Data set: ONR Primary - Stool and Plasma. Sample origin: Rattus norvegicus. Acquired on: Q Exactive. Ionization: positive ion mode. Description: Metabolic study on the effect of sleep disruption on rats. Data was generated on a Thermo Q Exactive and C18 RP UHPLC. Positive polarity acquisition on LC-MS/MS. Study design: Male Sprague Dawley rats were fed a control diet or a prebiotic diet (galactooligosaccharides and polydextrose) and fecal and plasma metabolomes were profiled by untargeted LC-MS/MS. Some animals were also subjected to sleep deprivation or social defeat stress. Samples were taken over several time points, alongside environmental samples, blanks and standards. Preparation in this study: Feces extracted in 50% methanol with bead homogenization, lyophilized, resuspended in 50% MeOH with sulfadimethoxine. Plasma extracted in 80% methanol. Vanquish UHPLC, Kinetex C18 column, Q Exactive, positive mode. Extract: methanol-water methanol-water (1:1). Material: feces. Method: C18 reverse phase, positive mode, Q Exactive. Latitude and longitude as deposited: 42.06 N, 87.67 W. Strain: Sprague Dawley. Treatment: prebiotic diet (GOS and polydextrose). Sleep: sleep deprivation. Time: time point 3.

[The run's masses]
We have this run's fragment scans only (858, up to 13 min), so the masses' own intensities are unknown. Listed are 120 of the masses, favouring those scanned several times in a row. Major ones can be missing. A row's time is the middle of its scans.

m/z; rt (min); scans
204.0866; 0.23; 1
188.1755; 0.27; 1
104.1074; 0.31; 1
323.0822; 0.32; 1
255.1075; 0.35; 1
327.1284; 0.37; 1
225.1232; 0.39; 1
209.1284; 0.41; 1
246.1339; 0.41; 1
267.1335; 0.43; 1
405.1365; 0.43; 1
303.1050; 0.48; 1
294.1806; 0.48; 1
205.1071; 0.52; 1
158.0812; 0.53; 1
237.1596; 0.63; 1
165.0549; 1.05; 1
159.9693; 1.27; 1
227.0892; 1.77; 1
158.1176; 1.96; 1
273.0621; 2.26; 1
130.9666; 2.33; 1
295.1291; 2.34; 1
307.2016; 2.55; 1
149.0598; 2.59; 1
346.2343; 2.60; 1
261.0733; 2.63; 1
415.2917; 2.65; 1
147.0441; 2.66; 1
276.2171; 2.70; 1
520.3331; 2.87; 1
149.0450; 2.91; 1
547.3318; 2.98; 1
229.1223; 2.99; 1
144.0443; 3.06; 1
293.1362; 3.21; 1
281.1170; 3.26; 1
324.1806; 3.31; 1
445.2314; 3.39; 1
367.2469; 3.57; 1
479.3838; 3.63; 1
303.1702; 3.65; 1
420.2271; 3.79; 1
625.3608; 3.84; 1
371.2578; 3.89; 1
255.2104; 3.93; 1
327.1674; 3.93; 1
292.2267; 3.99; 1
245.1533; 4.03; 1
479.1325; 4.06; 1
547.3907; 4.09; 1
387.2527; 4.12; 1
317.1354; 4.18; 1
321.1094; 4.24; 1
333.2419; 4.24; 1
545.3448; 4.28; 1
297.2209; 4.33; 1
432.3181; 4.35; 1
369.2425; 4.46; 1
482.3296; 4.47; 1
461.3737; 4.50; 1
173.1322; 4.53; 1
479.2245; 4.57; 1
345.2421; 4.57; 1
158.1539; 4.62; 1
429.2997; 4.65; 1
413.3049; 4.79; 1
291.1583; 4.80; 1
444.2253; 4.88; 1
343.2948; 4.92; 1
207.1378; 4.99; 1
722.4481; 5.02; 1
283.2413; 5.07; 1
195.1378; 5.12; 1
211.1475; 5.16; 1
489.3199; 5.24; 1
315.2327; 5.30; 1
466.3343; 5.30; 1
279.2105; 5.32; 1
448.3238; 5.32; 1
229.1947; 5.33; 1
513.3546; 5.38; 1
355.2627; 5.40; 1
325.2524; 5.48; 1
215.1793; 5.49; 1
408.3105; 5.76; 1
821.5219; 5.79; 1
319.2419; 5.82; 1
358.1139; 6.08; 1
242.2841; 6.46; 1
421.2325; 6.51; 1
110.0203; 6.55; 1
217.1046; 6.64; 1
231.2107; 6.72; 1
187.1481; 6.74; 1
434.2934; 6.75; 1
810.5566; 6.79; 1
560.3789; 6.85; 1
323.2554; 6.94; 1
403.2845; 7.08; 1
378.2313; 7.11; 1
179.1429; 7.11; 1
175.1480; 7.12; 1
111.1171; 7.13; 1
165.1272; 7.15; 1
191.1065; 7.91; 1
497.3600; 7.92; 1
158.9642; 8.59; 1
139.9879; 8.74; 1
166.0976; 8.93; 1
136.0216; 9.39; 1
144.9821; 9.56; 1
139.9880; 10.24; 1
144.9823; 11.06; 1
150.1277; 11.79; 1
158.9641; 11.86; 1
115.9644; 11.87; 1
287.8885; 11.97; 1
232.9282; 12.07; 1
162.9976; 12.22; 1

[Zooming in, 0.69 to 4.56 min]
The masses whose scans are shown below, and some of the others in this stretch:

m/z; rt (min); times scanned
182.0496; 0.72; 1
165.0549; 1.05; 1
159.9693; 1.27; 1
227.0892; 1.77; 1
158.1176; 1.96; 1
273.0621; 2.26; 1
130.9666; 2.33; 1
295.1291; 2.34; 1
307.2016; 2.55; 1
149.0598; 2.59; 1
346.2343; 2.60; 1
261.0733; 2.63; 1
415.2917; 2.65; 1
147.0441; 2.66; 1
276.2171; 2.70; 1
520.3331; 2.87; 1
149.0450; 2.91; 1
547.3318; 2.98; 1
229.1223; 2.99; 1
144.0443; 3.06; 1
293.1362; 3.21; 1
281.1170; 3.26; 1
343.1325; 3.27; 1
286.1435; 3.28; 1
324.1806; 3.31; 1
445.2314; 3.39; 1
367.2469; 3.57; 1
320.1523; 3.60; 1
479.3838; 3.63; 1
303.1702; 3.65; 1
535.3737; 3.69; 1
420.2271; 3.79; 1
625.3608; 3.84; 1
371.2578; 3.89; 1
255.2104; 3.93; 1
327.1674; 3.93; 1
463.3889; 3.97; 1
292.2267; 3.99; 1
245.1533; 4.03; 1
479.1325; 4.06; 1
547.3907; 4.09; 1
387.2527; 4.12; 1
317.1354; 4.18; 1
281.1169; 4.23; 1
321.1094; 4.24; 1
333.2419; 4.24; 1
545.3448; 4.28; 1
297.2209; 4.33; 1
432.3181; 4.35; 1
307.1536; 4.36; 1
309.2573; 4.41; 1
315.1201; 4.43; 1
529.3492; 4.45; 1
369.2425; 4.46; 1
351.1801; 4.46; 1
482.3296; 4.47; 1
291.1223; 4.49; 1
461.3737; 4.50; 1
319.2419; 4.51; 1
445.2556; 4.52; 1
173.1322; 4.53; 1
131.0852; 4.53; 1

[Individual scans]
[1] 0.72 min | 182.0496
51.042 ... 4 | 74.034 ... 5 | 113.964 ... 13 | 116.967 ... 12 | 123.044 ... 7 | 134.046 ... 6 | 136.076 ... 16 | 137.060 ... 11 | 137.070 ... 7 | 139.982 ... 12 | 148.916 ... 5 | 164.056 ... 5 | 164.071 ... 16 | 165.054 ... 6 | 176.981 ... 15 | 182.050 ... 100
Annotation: Ion formula probably C6H8N5S+. The call may need more than this one scan.

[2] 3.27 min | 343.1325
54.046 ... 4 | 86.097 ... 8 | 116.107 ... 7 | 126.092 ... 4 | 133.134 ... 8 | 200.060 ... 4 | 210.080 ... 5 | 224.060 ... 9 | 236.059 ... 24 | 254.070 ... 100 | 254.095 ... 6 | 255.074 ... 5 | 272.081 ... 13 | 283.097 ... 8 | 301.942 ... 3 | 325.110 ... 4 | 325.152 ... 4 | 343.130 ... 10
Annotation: Fragments with one fitting formula: 133.134 C6H17N2O+, 116.107 C6H14NO+, 86.097 C5H12N+.

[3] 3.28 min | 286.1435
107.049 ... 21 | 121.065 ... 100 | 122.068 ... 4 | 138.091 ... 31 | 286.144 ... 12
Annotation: Assigned product ions: 138.091 C8H12NO+, 121.065 C8H9O+. Likely 3-(4-hydroxyphenyl)-N-[2-(4-hydroxyphenyl)ethyl]propanamide, O=C(CCc1ccc(O)cc1)NCCc1ccc(O)cc1 (C17H19NO3, [M+H]+). Likely class: Phenols.
Candidates for C17H19NO3 [M+H]+, with the chance of each: 3-(4-hydroxyphenyl)-N-[2-(4-hydroxyphenyl)ethyl]propanamide, O=C(CCc1ccc(O)cc1)NCCc1ccc(O)cc1: 72%; none of these: 28%

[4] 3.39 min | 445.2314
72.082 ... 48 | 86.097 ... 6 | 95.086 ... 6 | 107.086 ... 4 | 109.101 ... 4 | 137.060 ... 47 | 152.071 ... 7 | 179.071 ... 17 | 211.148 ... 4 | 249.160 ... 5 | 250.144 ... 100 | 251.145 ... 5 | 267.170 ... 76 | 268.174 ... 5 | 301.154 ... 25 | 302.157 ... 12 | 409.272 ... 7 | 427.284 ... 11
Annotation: Peaks explained: 267.170 C14H23N2O3+, 250.144 C14H20NO3+, 72.082 C4H10N+. [M+H]+ of C24H32N2O6; best candidate, uncertain: JBIR-94, COc1cc(CCC(=O)NCCCCNC(=O)CCc2ccc(O)c(OC)c2)ccc1O. Likely class: Phenols.
Candidates for C24H32N2O6 [M+H]+, with the chance of each: JBIR-94, COc1cc(CCC(=O)NCCCCNC(=O)CCc2ccc(O)c(OC)c2)ccc1O: 67%; none of these: 33%

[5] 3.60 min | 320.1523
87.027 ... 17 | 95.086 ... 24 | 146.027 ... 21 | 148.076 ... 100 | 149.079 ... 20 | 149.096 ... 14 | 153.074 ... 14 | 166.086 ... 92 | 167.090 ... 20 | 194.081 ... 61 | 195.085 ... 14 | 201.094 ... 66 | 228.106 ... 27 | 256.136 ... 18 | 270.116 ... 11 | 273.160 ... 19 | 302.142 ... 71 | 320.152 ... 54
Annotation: Fragment formulas: 302.142 C14H24NO4S+, 166.086 C9H12NO2+, 148.076 C9H10NO+. Ion formula probably C14H26NO5S+.

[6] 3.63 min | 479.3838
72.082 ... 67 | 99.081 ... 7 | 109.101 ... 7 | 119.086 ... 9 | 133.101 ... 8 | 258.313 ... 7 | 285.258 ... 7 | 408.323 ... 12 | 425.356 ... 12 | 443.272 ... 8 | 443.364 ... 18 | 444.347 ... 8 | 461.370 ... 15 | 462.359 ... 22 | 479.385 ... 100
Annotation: Assigned product ions: 462.359 C28H48NO4+, 443.364 C28H47N2O2+, 72.082 C4H10N+. Likely formula C28H50N2O4 ([M+H]+, ion C28H51N2O4+). Likely class: Steroids and steroid derivatives.
Candidates for C28H50N2O4 [M+H]+, with the chance of each: CC(CCC(=O)NCCCCN)C1CCC2C3C(O)C(O)C4CC(O)CCC4(C)C3CCC12C (in silico): 17%; Putrescine-CA, CC(CCC(=O)NCCCCN)C1CCC2C3C(O)CC4CC(O)CCC4(C)C3CC(O)C12C: 4%; none of these: 79%

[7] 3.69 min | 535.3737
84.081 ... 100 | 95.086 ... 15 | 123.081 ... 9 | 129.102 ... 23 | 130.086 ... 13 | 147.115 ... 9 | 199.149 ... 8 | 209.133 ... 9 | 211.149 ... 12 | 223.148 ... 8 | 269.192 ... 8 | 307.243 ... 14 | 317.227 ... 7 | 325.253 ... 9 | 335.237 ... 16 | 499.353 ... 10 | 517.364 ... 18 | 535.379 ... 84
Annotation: Level 3: related to the [M+H]+ ion of Lys-bMCA, CC(CCC(=O)NC(CCCCN)C(=O)O)C1CCC2C3C(O)C(O)C4CC(O)CCC4(C)C3CCC12C, with -H2 (-2.0157 Da). Ion C30H51N2O6+, neutral C30H50N2O6. The formula is firmer than the structure.

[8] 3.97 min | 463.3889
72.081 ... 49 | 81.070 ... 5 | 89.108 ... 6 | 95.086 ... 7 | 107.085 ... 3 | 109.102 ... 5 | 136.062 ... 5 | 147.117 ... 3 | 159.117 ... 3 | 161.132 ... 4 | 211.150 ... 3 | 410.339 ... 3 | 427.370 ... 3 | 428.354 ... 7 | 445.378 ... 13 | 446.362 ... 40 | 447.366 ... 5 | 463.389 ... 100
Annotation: Assigned product ions: 446.362 C28H48NO3+, 428.354 C28H46NO2+, 95.086 C7H11+, 72.081 C4H10N+. Likely formula C28H50N2O3 ([M+H]+, ion C28H51N2O3+). Likely class: Steroids and steroid derivatives.
Candidates for C28H50N2O3 [M+H]+, with the chance of each: CC(CCC(=O)NCCCCN)C1CCC2C3CC(O)C4CC(O)CCC4(C)C3CCC12C (in silico): 18%; CCC1C(O)C2C3CCC(C(C)CCC(=O)NCCN)C3(C)CCC2C2(C)CCC(O)CC12: 6%; none of these: 76%

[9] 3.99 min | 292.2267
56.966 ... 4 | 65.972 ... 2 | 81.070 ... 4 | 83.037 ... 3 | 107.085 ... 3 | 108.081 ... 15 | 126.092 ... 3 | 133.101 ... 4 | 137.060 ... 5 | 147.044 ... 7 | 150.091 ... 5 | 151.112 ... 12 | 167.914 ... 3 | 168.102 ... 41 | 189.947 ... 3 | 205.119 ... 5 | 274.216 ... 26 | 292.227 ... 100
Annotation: Peaks explained: 274.216 C18H28NO+, 168.102 C9H14NO2+. The ion is C18H30NO2+.

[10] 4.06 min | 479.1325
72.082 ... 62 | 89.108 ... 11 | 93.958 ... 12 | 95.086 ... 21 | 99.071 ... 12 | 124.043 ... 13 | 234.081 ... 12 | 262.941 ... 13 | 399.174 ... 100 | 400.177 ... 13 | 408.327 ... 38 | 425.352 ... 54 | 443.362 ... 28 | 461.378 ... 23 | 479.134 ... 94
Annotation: Fragments with one fitting formula: 95.086 C7H11+, 89.108 C4H13N2+.

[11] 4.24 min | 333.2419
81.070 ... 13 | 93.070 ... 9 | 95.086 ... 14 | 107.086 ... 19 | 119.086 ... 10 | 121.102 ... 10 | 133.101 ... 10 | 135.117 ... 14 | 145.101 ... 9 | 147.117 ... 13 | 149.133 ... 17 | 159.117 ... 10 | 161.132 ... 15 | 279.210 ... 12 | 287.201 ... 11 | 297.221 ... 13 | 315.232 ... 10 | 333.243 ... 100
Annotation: Assigned product ions: 161.132 C12H17+, 149.133 C11H17+, 107.086 C8H11+, 95.086 C7H11+. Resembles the [M+H-H2O]+ spectrum of Deoxycholic acid (CC(CCC(=O)O)C1CCC2C3CCC4CC(O)CCC4(C)C3CC(O)C12C, m/z 375.2894); the precursor differs by -C3H6. Ion formula C21H33O3+. The link is tentative.

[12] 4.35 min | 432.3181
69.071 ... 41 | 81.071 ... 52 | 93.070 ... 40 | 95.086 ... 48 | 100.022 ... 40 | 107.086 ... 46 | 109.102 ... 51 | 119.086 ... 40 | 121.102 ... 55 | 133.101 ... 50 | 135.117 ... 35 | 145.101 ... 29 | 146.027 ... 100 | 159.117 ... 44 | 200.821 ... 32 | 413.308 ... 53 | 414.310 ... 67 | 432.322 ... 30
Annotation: Ion formula probably C27H43O4+. What was isolated is the M+1 isotope of that ion.

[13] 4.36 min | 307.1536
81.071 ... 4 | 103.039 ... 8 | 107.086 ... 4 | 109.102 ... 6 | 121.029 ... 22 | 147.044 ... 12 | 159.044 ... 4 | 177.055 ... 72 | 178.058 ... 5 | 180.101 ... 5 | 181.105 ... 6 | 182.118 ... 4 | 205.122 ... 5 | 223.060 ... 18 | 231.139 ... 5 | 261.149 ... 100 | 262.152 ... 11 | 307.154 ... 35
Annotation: Fragments: 261.149 C16H21O3+, 177.055 C10H9O3+, 121.029 C7H5O2+. The ion is C17H23O5+.

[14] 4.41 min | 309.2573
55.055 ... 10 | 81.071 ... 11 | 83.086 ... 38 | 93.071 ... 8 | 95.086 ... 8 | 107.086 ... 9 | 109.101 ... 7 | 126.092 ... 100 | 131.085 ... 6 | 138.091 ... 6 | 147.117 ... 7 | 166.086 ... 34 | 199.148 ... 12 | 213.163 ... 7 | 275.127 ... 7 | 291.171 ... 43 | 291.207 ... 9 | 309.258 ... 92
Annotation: Ion formula probably C23H33+. This scan alone may not settle the call.

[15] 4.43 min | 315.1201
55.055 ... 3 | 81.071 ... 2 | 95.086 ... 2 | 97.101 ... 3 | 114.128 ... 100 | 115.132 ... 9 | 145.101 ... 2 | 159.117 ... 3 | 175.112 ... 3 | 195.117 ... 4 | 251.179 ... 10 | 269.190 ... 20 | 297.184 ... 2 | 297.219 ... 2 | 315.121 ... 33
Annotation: Ion formula probably C16H20NaO5+. This ion alone may not settle the call. Much of the strong signal is not assigned to this ion.

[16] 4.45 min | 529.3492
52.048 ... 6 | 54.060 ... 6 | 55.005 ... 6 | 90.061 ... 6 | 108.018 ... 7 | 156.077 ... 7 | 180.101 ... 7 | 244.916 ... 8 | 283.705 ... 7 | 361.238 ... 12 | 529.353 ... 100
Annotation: Ion formula probably C30H50NaO6+. This scan alone may not settle the call.

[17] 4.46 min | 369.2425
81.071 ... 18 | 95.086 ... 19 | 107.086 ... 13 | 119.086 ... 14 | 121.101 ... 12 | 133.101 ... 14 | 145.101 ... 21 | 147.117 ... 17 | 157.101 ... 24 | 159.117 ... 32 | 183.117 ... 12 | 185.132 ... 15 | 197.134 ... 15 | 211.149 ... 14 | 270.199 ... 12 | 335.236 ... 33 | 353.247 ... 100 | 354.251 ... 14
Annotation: The ion is C24H33O3+. This scan alone may not settle the call.

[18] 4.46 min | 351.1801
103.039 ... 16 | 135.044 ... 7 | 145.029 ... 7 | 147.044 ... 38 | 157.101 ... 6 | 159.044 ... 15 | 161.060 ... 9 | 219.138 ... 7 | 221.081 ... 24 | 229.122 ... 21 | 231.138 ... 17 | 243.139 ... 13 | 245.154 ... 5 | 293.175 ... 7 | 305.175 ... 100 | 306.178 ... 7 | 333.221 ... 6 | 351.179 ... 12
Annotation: Fragment formulas: 305.175 C18H25O4+, 147.044 C9H7O2+. The ion is C19H27O6+.

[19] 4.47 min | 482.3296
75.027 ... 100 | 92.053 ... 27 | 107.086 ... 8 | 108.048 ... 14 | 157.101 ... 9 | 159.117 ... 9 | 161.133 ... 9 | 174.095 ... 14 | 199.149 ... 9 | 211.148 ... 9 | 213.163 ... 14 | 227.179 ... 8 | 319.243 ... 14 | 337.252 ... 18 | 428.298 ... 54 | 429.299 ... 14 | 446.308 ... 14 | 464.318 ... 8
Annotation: Fragment formulas: 428.298 C27H42NOS+, 75.027 C3H7S+. Tentatively CSCCNC(=O)CCC(C)C1CCC2C3C(O)CC4CC(O)CCC4(C)C3CC(O)C12C or a related isomer (C27H47NO4S, [M+H]+). Likely class: Steroids and steroid derivatives.
Candidates for C27H47NO4S [M+H]+, with the chance of each: CSCCNC(=O)CCC(C)C1CCC2C3C(O)CC4CC(O)CCC4(C)C3CC(O)C12C: 36%; CSCCNC(=O)CCC(C)C1CCC2C3C(O)C(O)C4CC(O)CCC4(C)C3CCC12C: 14%; CSCCNC(=O)CCC(C)C1C(O)CC2C3C(O)CC4CC(O)CCC4(C)C3CCC21C (in silico): 3%; none of these: 47%

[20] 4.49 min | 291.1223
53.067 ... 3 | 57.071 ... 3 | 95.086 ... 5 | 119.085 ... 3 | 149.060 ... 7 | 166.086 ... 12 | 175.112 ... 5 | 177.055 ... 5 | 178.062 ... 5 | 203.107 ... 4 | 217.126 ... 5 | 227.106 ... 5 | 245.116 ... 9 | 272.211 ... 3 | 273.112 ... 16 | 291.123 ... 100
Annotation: Assigned product ions: 273.112 C16H17O4+, 149.060 C9H9O2+, 95.086 C7H11+. Likely formula C16H18O5 ([M+H]+, ion C16H19O5+).

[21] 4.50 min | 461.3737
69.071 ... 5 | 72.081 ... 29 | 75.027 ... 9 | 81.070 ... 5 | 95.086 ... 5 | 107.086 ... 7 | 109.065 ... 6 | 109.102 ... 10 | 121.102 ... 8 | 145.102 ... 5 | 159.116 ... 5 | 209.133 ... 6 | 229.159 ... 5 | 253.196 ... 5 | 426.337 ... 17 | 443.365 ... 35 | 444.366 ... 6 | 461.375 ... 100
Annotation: Assigned ions: 443.365 C28H47N2O2+, 426.337 C28H44NO2+, 121.102 C9H13+, 109.102 C8H13+, 107.086 C8H11+, 72.081 C4H10N+. Likely formula C28H48N2O3 ([M+H]+, ion C28H49N2O3+). Likely class: Steroids and steroid derivatives.
Candidates for C28H48N2O3 [M+H]+, with the chance of each: CC(=CCC(=O)NCCCCN)C1CCC2C3C(O)CC4CC(O)CCC4(C)C3CCC12C (in silico): 8%; CC(CCC(=O)NCCCCN)C1CCC2C3CCC4CC(=O)CCC4(C)C3CC(O)C12C (in silico): 3%; none of these: 89%

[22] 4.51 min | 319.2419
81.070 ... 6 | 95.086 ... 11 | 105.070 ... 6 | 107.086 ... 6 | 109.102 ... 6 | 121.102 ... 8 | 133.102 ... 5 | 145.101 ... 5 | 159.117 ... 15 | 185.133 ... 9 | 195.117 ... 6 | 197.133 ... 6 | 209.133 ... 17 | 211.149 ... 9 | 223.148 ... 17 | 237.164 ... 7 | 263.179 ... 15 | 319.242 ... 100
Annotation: Ion formula probably C24H31+. This scan alone may not settle the call.

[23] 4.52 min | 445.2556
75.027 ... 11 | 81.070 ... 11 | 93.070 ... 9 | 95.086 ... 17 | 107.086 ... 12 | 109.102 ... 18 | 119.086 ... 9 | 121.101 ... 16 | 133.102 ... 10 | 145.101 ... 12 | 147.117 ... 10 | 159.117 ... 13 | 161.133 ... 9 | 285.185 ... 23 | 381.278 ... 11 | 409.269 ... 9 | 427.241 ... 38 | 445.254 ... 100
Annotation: Assigned ions: 285.185 C19H25O2+, 159.117 C12H15+, 121.101 C9H13+, 109.102 C8H13+, 107.086 C8H11+, 95.086 C7H11+. Likely formula C24H38O6 ([M+Na]+, ion C24H38NaO6+).

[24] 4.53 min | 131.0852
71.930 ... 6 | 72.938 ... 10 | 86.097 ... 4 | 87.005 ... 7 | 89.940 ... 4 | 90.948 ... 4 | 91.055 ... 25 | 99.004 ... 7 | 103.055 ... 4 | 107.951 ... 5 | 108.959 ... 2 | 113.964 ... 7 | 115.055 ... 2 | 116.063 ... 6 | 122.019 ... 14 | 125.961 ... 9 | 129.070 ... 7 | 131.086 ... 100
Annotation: Precursor loses C2H4 to 103.055. Fragments with one fitting formula: 129.070 C10H9+, 115.055 C9H7+, 103.055 C8H7+, 91.055 C7H7+.

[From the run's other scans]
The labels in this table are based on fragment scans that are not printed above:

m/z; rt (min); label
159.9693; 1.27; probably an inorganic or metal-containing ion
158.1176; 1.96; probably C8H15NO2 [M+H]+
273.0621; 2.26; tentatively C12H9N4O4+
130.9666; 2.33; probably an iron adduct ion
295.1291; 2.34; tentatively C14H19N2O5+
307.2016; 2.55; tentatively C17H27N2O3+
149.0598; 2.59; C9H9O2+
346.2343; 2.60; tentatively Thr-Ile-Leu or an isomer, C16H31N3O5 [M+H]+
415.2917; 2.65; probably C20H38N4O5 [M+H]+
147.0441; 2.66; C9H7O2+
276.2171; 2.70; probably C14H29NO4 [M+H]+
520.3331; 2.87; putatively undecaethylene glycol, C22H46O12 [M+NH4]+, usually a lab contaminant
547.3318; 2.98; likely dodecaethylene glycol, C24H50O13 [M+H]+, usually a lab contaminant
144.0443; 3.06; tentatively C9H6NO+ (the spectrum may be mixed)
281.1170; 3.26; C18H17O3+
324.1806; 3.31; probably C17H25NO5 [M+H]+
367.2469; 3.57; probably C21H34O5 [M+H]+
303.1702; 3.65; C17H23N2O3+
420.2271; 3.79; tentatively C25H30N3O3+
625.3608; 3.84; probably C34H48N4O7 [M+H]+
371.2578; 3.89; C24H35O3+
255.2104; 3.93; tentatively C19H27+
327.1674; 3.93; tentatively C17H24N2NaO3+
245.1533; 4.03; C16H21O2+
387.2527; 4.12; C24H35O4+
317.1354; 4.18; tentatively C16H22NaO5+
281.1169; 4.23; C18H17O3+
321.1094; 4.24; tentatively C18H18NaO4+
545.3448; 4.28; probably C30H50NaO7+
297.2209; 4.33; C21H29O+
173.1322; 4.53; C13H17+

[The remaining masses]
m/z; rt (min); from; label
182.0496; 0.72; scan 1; tentatively C6H8N5S+
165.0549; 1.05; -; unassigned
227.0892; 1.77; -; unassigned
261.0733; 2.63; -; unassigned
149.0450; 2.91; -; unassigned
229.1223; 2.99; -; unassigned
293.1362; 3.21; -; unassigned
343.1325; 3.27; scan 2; unassigned
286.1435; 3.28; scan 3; likely 3-(4-hydroxyphenyl)-N-[2-(4-hydroxyphenyl)ethyl]propanamide, C17H19NO3 [M+H]+
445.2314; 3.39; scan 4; tentatively JBIR-94, C24H32N2O6 [M+H]+
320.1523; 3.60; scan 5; tentatively C14H26NO5S+
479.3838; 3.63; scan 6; probably C28H50N2O4 [M+H]+
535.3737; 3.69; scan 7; probably C30H50N2O6 [M+H]+
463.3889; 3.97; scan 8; probably C28H50N2O3 [M+H]+
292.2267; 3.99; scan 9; C18H30NO2+
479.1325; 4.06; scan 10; unassigned
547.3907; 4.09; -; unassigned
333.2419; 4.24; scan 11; C21H33O3+
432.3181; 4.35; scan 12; perhaps an isotope peak of C27H43O4+
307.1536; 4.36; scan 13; C17H23O5+
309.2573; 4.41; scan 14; tentatively C23H33+
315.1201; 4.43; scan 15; tentatively C16H20NaO5+ (the spectrum may be mixed)
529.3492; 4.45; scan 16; tentatively C30H50NaO6+
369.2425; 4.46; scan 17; probably C24H33O3+
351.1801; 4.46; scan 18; C19H27O6+
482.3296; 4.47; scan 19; tentatively CSCCNC(=O)CCC(C)C1CCC2C3C(O)CC4CC(O)CCC4(C)C3CC(O)C12C or an isomer, C27H47NO4S [M+H]+
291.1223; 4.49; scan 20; probably C16H18O5 [M+H]+
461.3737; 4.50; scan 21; probably C28H48N2O3 [M+H]+
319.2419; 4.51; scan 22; tentatively C24H31+
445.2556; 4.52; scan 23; probably C24H38O6 [M+Na]+
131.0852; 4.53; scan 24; unassigned